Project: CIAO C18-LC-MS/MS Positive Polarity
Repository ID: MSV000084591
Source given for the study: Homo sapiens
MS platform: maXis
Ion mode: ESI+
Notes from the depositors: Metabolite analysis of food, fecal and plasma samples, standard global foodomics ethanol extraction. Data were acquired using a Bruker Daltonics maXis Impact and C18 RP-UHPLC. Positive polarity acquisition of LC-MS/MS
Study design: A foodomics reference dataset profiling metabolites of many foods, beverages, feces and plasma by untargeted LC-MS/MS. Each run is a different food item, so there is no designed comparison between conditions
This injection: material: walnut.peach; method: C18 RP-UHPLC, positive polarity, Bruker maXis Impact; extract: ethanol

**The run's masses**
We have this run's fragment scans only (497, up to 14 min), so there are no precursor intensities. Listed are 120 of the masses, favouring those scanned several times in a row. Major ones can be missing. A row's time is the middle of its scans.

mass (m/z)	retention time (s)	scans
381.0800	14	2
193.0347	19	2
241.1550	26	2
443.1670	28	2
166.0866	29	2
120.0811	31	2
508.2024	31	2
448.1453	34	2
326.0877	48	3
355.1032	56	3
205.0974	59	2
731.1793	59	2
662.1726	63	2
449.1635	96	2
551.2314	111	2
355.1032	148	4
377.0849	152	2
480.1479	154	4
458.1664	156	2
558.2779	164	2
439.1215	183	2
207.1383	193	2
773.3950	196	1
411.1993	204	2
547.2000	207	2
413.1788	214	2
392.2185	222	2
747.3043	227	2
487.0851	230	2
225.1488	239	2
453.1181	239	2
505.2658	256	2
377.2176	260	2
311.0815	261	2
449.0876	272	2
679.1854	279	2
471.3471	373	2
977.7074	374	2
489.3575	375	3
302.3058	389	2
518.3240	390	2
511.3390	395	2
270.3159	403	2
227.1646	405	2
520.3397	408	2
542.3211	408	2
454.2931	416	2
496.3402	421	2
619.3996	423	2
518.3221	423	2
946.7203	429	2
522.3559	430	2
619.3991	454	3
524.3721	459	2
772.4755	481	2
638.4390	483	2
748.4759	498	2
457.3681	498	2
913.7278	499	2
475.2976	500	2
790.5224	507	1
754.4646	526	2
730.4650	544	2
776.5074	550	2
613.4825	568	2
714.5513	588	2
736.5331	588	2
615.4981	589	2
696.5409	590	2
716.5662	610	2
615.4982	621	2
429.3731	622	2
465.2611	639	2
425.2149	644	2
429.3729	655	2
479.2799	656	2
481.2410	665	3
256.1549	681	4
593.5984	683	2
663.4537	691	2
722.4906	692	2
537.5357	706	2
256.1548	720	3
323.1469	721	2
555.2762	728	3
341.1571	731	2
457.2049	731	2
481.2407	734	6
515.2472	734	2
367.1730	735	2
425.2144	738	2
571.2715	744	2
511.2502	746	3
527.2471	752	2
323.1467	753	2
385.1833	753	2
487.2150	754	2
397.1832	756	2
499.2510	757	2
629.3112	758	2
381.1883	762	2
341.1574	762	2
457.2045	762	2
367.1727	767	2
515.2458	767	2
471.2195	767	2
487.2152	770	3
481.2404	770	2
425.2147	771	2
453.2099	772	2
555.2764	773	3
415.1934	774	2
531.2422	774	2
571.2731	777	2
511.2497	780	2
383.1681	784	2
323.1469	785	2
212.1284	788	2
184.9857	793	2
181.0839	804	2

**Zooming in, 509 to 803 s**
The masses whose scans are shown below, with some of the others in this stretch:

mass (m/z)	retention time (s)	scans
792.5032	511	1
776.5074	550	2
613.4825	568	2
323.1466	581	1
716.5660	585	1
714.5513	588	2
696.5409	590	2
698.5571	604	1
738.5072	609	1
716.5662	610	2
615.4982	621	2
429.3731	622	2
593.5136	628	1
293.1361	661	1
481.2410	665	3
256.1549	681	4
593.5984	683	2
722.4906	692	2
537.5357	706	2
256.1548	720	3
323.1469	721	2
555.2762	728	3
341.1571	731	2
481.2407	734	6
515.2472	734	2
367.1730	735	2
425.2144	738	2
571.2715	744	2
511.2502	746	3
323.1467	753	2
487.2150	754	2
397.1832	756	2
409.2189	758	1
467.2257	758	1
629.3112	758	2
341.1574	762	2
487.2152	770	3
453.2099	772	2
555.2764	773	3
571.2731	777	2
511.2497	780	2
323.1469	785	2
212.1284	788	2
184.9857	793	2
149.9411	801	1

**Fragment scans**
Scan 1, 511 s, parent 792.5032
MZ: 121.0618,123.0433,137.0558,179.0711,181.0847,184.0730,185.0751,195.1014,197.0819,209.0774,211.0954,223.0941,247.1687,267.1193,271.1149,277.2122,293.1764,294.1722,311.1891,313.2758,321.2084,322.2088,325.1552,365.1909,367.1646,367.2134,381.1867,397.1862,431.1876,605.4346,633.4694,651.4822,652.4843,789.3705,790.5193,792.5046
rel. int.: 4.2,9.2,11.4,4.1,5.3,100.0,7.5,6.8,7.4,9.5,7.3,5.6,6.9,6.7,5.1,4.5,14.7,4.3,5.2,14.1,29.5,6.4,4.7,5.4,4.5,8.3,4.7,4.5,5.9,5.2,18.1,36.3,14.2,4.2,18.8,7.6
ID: Best ion formula, uncertain: C40H75NO12P+. Likely class: Glycerophospholipids.
Peak assignments: m/z 179.0711 C10H11O3+; m/z 184.0730 C5H15NO4P+; m/z 195.1014 C11H15O3+; m/z 197.0819 C10H13O4+; m/z 293.1764 C17H25O4+; m/z 313.2758 C19H37O3+; m/z 365.1909 C27H25O+; m/z 367.2134 C20H31O6+; m/z 381.1867 C27H25O2+; m/z 397.1862 C20H29O8+; m/z 431.1876 C27H27O5+; m/z 651.4822 C38H67O8+ (C2H8NO4P lost); m/z 792.5046 C40H75NO12P+ (precursor)

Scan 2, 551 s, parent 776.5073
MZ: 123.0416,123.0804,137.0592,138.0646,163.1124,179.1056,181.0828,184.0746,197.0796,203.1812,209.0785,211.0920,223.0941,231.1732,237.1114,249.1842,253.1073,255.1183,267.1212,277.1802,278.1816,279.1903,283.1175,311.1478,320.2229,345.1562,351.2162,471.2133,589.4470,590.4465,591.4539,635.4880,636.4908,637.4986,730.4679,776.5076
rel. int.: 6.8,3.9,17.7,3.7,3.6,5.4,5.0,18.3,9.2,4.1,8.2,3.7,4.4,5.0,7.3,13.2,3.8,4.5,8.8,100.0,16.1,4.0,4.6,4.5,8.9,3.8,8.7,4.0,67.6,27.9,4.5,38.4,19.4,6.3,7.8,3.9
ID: Best ion formula, uncertain: C40H75NO11P+.
Peak assignments: m/z 184.0746 C5H15NO4P+; m/z 255.1183 C20H15+; m/z 277.1802 C17H25O3+; m/z 283.1175 C14H19O6+; m/z 320.2229 C19H30NO3+; m/z 351.2162 C20H31O5+; m/z 589.4470 C36H61O6+; m/z 590.4465 C36H63O4P+•; m/z 635.4880 C38H67O7+ (C2H8NO4P lost); m/z 636.4908 C38H69O5P+•; m/z 637.4986 C38H70O5P+ (C2H5NO6 lost); m/z 730.4679 C38H69NO10P+ (C2H6O lost); m/z 776.5076 C40H75NO11P+ (precursor)

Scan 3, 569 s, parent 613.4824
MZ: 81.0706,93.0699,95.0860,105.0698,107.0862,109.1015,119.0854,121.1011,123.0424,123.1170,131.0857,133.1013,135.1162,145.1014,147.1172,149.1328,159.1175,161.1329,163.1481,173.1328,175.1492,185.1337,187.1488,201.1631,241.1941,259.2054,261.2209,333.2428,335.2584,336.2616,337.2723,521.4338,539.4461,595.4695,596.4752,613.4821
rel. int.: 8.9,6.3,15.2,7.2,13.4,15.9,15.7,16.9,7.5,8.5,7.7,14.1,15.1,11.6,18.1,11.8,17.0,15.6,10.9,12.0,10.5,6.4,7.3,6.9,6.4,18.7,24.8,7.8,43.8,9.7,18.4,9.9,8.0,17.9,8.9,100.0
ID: The ion is C39H65O5+. Likely class: Glycerolipids.
Peak assignments: m/z 81.0706 C6H9+; m/z 93.0699 C7H9+; m/z 95.0860 C7H11+; m/z 105.0698 C8H9+; m/z 107.0862 C8H11+; m/z 109.1015 C8H13+; m/z 119.0854 C9H11+; m/z 121.1011 C9H13+; m/z 123.1170 C9H15+; m/z 131.0857 C10H11+; m/z 133.1013 C10H13+; m/z 135.1162 C10H15+; m/z 145.1014 C11H13+; m/z 147.1172 C11H15+; m/z 149.1328 C11H17+; m/z 159.1175 C12H15+; m/z 161.1329 C12H17+; m/z 163.1481 C12H19+; m/z 173.1328 C13H17+; m/z 175.1492 C13H19+; m/z 185.1337 C14H17+; m/z 187.1488 C14H19+; m/z 259.2054 C18H27O+; m/z 261.2209 C18H29O+; m/z 333.2428 C21H33O3+; m/z 335.2584 C21H35O3+; m/z 539.4461 C36H59O3+ (C3H6O2 lost); m/z 613.4821 C39H65O5+ (precursor)

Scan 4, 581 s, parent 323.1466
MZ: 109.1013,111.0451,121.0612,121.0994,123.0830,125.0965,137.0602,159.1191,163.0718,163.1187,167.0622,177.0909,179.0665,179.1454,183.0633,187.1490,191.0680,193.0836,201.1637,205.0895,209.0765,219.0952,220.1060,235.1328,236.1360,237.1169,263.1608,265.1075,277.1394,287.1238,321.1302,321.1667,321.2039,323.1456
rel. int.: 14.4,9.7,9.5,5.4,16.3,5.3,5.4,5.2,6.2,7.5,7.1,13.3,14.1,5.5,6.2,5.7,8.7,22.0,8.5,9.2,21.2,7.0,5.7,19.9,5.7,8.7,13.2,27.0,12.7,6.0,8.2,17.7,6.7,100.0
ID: Best ion formula, uncertain: C15H24NaO6+.

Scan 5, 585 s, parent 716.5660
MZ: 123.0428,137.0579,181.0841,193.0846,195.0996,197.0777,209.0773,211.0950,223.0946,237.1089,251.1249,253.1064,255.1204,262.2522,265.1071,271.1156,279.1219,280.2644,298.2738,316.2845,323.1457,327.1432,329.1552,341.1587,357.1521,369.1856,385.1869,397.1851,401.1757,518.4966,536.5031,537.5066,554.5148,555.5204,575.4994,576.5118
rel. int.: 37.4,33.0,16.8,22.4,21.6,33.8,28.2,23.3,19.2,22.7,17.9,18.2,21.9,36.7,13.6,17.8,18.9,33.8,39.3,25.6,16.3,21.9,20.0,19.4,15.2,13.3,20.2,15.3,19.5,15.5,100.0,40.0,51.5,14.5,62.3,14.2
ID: Losses from the precursor: C6H10O5 to 554.5148, C6H12O6 to 536.5031.

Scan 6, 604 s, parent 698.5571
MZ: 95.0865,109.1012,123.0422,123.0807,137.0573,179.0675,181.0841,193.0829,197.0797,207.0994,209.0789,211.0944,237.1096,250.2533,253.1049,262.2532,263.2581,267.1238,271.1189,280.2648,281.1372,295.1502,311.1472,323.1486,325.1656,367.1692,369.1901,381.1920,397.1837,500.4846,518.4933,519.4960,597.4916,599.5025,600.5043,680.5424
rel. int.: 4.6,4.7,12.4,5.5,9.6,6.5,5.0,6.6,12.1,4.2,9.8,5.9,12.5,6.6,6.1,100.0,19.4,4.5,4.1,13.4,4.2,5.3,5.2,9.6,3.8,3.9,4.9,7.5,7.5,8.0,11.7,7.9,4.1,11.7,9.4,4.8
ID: Ion C40H76NO8+, likely [M+H]+ of C40H75NO8; structure open. Likely class: Sphingolipids.
Peak assignments: m/z 95.0865 C7H11+; m/z 109.1012 C8H13+; m/z 123.0807 C8H11O+; m/z 250.2533 C17H32N+; m/z 262.2532 C18H32N+; m/z 267.1238 C14H19O5+; m/z 271.1189 C13H19O6+; m/z 280.2648 C18H34NO+; m/z 323.1486 C17H23O6+; m/z 369.1901 C19H29O7+; m/z 381.1920 C20H29O7+; m/z 500.4846 C34H62NO+ (C6H14O7 lost); m/z 518.4933 C34H64NO2+ (C6H12O6 lost); m/z 519.4960 C38H63+; m/z 597.4916 C39H65O4+; m/z 599.5025 C39H67O4+

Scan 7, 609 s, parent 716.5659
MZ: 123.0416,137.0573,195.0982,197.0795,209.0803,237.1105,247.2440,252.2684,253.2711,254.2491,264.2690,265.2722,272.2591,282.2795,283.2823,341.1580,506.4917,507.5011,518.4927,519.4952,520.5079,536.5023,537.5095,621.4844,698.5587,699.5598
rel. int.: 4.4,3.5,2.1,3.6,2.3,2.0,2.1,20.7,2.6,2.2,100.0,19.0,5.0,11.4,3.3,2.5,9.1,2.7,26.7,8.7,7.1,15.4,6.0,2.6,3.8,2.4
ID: Ion C40H78NO9+, likely [M+H]+ of C40H77NO9; structure open. Likely class: Sphingolipids.
Peak assignments: m/z 252.2684 C17H34N+; m/z 264.2690 C18H34N+; m/z 272.2591 C16H34NO2+; m/z 282.2795 C18H36NO+; m/z 518.4927 C34H64NO2+ (C6H14O7 lost); m/z 520.5079 C34H66NO2+ (C6H12O7 lost)

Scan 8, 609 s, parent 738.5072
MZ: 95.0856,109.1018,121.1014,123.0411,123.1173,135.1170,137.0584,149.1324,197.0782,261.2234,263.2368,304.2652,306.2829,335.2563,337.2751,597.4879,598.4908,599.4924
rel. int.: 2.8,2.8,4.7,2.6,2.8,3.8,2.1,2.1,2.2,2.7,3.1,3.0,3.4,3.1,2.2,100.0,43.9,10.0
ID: Fragments are those of a phosphatidylethanolamine. Mass fits PE 36:5, C41H72NO8P, as [M+H]+. Only the total of carbons and double bonds is known.
Peak assignments: m/z 121.1014 C9H13+

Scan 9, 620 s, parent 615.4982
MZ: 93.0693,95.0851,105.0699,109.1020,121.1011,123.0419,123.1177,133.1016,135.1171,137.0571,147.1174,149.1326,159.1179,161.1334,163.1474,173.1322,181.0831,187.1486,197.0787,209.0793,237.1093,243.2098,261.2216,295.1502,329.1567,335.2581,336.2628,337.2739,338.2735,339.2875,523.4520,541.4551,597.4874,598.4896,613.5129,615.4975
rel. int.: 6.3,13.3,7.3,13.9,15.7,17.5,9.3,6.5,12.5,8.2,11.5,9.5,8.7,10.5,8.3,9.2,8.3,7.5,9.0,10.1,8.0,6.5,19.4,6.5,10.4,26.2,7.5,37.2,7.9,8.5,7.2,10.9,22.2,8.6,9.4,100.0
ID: Best ion formula, uncertain: C39H67O5+.
Peak assignments: m/z 93.0693 C7H9+; m/z 95.0851 C7H11+; m/z 105.0699 C8H9+; m/z 109.1020 C8H13+; m/z 121.1011 C9H13+; m/z 123.1177 C9H15+; m/z 133.1016 C10H13+; m/z 135.1171 C10H15+; m/z 147.1174 C11H15+; m/z 149.1326 C11H17+; m/z 159.1179 C12H15+; m/z 161.1334 C12H17+; m/z 173.1322 C13H17+; m/z 187.1486 C14H19+; m/z 261.2216 C18H29O+; m/z 335.2581 C21H35O3+; m/z 337.2739 C21H37O3+; m/z 523.4520 C36H59O2+ (C3H8O3 lost); m/z 597.4874 C39H65O4+ (H2O lost); m/z 615.4975 C39H67O5+ (precursor)

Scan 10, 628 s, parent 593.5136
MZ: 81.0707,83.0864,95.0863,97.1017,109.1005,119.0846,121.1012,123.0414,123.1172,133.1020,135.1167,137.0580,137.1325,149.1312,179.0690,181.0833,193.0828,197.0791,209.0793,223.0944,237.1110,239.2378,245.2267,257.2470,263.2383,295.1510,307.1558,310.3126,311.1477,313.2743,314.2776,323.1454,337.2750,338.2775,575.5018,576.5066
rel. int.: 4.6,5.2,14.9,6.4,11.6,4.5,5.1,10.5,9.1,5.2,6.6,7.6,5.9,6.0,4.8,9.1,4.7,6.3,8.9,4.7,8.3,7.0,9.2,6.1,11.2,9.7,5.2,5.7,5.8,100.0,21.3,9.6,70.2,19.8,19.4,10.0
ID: Ion C37H69O5+, likely [M+H]+ of C37H68O5; structure open. Likely class: Glycerolipids.
Peak assignments: m/z 81.0707 C6H9+; m/z 83.0864 C6H11+; m/z 95.0863 C7H11+; m/z 97.1017 C7H13+; m/z 109.1005 C8H13+; m/z 121.1012 C9H13+; m/z 123.1172 C9H15+; m/z 133.1020 C10H13+; m/z 135.1167 C10H15+; m/z 137.1325 C10H17+; m/z 239.2378 C16H31O+; m/z 245.2267 C18H29+; m/z 257.2470 C16H33O2+; m/z 263.2383 C18H31O+; m/z 313.2743 C19H37O3+; m/z 337.2750 C21H37O3+

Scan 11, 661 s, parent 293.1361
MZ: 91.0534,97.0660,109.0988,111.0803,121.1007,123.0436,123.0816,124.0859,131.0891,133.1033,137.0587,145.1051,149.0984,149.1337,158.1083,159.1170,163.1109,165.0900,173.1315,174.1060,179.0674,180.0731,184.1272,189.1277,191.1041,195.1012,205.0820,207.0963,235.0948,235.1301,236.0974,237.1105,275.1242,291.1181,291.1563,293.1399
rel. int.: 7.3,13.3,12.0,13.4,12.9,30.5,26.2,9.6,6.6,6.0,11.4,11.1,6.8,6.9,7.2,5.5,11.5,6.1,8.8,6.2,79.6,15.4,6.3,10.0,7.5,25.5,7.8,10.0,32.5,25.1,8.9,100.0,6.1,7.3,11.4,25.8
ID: The ion is C14H22NaO5+. This ion alone may not settle the call.
Peak assignments: m/z 97.0660 C6H9O+ (C8H13NaO4 lost); m/z 111.0803 C7H11O+ (C7H11NaO4 lost); m/z 121.1007 C9H13+ (C5H9NaO5 lost); m/z 123.0816 C8H11O+ (C6H11NaO4 lost); m/z 149.1337 C11H17+ (C3H5NaO5 lost); m/z 159.1170 C12H15+; m/z 165.0900 C8H14NaO2+ (C6H8O3 lost); m/z 179.0674 C8H12NaO3+ (C6H10O2 lost); m/z 189.1277 C13H17O+; m/z 191.1041 C10H16NaO2+ (C4H6O3 lost); m/z 195.1012 C11H15O3+ (C3H7NaO2 lost); m/z 235.0948 C11H16NaO4+ (C3H6O lost); m/z 235.1301 C12H20NaO3+ (C2H2O2 lost); m/z 293.1399 C14H22NaO5+ (precursor)

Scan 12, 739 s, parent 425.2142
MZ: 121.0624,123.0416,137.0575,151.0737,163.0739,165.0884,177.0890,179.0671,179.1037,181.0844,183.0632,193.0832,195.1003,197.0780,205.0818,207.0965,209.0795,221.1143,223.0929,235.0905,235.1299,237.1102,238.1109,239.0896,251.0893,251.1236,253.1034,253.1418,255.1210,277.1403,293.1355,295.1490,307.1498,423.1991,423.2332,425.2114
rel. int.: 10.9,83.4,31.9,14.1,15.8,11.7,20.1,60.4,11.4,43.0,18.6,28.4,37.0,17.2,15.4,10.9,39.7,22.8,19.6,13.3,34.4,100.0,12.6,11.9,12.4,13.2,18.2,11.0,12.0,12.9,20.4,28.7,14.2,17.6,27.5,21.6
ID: Ion C20H34NaO8+, likely [M+Na]+ of C20H34O8; structure open.
Peak assignments: m/z 121.0624 C6H10NaO+; m/z 151.0737 C7H12NaO2+; m/z 163.0739 C8H12NaO2+; m/z 165.0884 C8H14NaO2+; m/z 177.0890 C9H14NaO2+; m/z 179.1037 C9H16NaO2+; m/z 181.0844 C8H14NaO3+; m/z 183.0632 C7H12NaO4+; m/z 193.0832 C9H14NaO3+; m/z 195.1003 C9H16NaO3+; m/z 197.0780 C8H14NaO4+; m/z 239.0896 C10H16NaO5+ (C10H18O3 lost); m/z 251.0893 C11H16NaO5+ (C9H18O3 lost); m/z 253.1418 C12H22NaO4+ (C8H12O4 lost); m/z 255.1210 C11H20NaO5+ (C9H14O3 lost); m/z 293.1355 C14H22NaO5+ (C6H12O3 lost); m/z 425.2114 C20H34NaO8+ (precursor)

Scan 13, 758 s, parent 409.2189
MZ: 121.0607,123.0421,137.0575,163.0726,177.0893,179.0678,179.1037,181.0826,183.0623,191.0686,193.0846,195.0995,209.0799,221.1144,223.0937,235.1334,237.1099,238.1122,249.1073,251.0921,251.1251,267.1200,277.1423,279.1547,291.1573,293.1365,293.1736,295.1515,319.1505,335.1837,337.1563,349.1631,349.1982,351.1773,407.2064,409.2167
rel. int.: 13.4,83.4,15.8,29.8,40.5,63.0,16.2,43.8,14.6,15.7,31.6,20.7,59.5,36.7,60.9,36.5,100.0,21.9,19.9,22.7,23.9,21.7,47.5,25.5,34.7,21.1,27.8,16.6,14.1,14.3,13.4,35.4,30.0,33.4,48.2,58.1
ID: Losses from the precursor: C2H4O2 to 349.1982. Candidate ion formulas, none certain: C20H34NaO7+ 0.09.

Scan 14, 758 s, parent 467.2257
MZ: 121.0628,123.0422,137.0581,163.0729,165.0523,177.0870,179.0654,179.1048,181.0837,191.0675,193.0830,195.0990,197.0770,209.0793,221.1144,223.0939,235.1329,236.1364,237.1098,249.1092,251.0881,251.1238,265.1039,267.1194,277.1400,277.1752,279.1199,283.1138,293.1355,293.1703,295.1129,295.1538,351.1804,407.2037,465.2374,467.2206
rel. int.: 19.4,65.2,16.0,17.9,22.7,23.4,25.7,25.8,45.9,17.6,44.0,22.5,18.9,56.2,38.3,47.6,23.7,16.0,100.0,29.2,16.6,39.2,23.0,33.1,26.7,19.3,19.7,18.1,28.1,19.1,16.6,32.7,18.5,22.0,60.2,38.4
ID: Losses from the precursor: C2H4O2 to 407.2037.

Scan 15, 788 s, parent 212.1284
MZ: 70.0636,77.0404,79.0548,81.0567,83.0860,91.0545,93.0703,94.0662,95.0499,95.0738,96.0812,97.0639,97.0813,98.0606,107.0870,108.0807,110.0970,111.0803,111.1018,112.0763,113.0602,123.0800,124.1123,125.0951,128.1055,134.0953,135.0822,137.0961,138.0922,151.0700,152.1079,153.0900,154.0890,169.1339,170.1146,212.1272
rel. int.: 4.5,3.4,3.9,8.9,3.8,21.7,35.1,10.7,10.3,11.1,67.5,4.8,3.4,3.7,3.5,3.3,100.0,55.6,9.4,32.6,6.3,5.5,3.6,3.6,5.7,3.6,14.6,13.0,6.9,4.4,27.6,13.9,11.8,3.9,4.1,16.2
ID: The ion is C11H18NO3+.
Peak assignments: m/z 91.0545 C7H7+ (C4H11NO3 lost); m/z 93.0703 C7H9+ (C4H9NO3 lost); m/z 94.0662 C6H8N+ (C5H10O3 lost); m/z 95.0499 C6H7O+ (C5H11NO2 lost); m/z 96.0812 C6H10N+ (C5H8O3 lost); m/z 110.0970 C7H12N+ (C4H6O3 lost); m/z 111.0803 C7H11O+ (C4H7NO2 lost); m/z 112.0763 C6H10NO+ (C5H8O2 lost); m/z 113.0602 C6H9O2+ (C5H9NO lost); m/z 123.0800 C8H11O+ (C3H7NO2 lost); m/z 137.0961 C9H13O+ (C2H5NO2 lost); m/z 138.0922 C8H12NO+ (C3H6O2 lost); m/z 152.1079 C9H14NO+ (C2H4O2 lost); m/z 212.1272 C11H18NO3+ (precursor)

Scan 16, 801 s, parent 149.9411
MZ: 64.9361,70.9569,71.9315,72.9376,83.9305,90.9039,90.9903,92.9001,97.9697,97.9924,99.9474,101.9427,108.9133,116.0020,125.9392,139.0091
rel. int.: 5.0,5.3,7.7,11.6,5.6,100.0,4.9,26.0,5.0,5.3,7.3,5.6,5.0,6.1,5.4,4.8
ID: Reads as inorganic or metal-containing ion.

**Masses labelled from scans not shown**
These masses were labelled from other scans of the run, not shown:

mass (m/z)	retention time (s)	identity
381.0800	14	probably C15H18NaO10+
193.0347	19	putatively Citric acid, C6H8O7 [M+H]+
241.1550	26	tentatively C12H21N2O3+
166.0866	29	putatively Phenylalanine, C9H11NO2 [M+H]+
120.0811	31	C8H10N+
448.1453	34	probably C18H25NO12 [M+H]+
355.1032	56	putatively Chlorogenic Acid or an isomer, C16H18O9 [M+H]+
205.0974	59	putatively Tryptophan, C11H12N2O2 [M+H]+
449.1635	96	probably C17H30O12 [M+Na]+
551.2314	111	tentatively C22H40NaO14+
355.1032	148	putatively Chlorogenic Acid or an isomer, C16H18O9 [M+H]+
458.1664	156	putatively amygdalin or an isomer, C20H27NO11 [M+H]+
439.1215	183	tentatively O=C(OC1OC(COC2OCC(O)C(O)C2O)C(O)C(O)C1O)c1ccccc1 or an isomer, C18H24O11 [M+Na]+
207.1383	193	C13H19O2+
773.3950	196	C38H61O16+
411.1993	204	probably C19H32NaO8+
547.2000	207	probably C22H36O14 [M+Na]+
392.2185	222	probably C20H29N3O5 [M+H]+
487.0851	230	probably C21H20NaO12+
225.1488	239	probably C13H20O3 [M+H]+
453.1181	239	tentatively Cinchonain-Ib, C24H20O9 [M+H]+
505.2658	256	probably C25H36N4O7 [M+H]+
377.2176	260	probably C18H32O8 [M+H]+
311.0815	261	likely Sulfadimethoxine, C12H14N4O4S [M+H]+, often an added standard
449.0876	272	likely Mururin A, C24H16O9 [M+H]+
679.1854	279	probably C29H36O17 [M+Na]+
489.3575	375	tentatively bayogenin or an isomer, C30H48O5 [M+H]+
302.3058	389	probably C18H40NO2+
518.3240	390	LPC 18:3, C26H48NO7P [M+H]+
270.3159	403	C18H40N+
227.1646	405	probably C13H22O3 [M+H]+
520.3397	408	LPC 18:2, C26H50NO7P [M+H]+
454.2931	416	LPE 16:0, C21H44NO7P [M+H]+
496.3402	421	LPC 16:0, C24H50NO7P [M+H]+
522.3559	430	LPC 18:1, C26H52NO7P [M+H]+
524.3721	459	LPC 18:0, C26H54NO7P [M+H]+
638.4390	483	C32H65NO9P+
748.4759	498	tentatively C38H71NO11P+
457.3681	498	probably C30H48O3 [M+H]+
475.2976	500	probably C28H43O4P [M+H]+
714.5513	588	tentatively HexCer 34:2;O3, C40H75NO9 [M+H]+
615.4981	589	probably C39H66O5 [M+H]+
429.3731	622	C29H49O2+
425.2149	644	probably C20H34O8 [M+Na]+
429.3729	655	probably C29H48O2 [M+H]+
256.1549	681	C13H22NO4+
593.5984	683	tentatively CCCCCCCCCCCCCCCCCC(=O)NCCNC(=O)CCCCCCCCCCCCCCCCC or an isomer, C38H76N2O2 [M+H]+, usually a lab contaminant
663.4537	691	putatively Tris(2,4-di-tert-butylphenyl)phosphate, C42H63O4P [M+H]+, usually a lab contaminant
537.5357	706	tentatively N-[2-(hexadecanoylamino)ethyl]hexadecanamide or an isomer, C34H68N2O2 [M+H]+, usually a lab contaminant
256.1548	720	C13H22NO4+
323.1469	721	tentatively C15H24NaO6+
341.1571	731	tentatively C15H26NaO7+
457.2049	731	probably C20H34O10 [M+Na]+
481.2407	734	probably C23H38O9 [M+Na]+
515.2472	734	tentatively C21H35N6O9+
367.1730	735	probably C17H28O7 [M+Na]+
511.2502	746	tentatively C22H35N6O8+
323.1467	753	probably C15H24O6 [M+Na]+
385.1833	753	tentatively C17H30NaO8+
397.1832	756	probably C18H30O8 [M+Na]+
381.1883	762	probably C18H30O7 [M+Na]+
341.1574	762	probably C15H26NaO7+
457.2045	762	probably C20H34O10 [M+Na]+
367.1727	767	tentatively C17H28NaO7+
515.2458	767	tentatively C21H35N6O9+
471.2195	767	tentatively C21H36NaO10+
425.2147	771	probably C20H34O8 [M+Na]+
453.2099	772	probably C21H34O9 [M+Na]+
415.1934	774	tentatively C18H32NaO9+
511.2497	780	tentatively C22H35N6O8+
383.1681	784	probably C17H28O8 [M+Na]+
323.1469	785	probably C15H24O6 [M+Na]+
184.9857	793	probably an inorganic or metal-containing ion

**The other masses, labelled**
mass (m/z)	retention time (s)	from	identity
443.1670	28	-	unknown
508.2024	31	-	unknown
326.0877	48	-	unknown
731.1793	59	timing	probably [2M+Na]+ of the molecule that gives 355.1032 (putatively Chlorogenic Acid or an isomer)
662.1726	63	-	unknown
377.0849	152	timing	probably [M+Na]+ of the molecule that gives 355.1032 (putatively Chlorogenic Acid or an isomer)
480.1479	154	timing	probably [M+Na]+ of the molecule that gives 458.1664 (putatively amygdalin or an isomer)
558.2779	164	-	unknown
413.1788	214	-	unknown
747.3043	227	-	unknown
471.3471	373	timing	probably [M+H-H2O]+ of the molecule that gives 489.3575 (tentatively bayogenin or an isomer)
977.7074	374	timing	probably [2M+H]+ of the molecule that gives 489.3575 (tentatively bayogenin or an isomer)
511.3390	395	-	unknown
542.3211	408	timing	probably [M+Na]+ of the molecule that gives 520.3397 (LPC 18:2)
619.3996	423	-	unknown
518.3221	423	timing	probably [M+Na]+ of the molecule that gives 496.3402 (LPC 16:0)
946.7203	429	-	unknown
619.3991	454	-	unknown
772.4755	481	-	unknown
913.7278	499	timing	probably [2M+H]+ of the molecule that gives 457.3681 (C30H48O3)
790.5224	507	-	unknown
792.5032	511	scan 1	tentatively C40H75NO12P+
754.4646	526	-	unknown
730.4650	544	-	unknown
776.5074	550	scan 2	tentatively C40H75NO11P+
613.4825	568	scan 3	C39H65O5+
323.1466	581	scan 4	tentatively C15H24NaO6+
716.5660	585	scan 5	unknown
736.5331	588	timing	probably [M+Na]+ of the molecule that gives 714.5513 (tentatively HexCer 34:2;O3)
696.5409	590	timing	probably [M+H-H2O]+ of the molecule that gives 714.5513 (tentatively HexCer 34:2;O3)
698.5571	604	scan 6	probably C40H75NO8 [M+H]+
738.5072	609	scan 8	PE 36:5, C41H72NO8P [M+H]+
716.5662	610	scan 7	probably C40H77NO9 [M+H]+
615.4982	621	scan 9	tentatively C39H67O5+
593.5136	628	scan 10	probably C37H68O5 [M+H]+
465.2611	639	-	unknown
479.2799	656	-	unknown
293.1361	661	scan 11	probably C14H22NaO5+
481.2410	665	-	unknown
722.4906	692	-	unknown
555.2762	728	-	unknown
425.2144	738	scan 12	probably C20H34O8 [M+Na]+
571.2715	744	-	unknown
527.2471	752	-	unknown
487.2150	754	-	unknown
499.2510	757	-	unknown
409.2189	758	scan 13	unknown
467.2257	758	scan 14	unknown
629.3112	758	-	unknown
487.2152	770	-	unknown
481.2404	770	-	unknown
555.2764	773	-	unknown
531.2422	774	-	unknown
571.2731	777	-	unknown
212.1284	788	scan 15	C11H18NO3+
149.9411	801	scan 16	probably an inorganic or metal-containing ion
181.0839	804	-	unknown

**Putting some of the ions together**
- At 56 s, 2 masses probably come from one molecule, putatively Chlorogenic Acid or an isomer (C16H18O9): 355.1032 [M+H]+ and 731.1793 [2M+Na]+.
- At 148 s, 2 masses probably come from one molecule, putatively Chlorogenic Acid or an isomer (C16H18O9): 355.1032 [M+H]+ and 377.0849 [M+Na]+.
- At 156 s, 2 masses probably come from one molecule, putatively amygdalin or an isomer (C20H27NO11): 458.1664 [M+H]+ and 480.1479 [M+Na]+.
- At 375 s, 3 masses probably come from one molecule, tentatively bayogenin or an isomer (C30H48O5): 489.3575 [M+H]+, 471.3471 [M+H-H2O]+ and 977.7074 [2M+H]+.
- At 408 s, 2 masses probably come from one molecule, LPC 18:2 (C26H50NO7P): 520.3397 [M+H]+ and 542.3211 [M+Na]+.
- At 421 s, 2 masses probably come from one molecule, LPC 16:0 (C24H50NO7P): 496.3402 [M+H]+ and 518.3221 [M+Na]+.
- At 498 s, 2 masses probably come from one molecule, C30H48O3: 457.3681 [M+H]+ and 913.7278 [2M+H]+.
- At 588 s, 3 masses probably come from one molecule, tentatively HexCer 34:2;O3 (C40H75NO9): 714.5513 [M+H]+, 736.5331 [M+Na]+ and 696.5409 [M+H-H2O]+.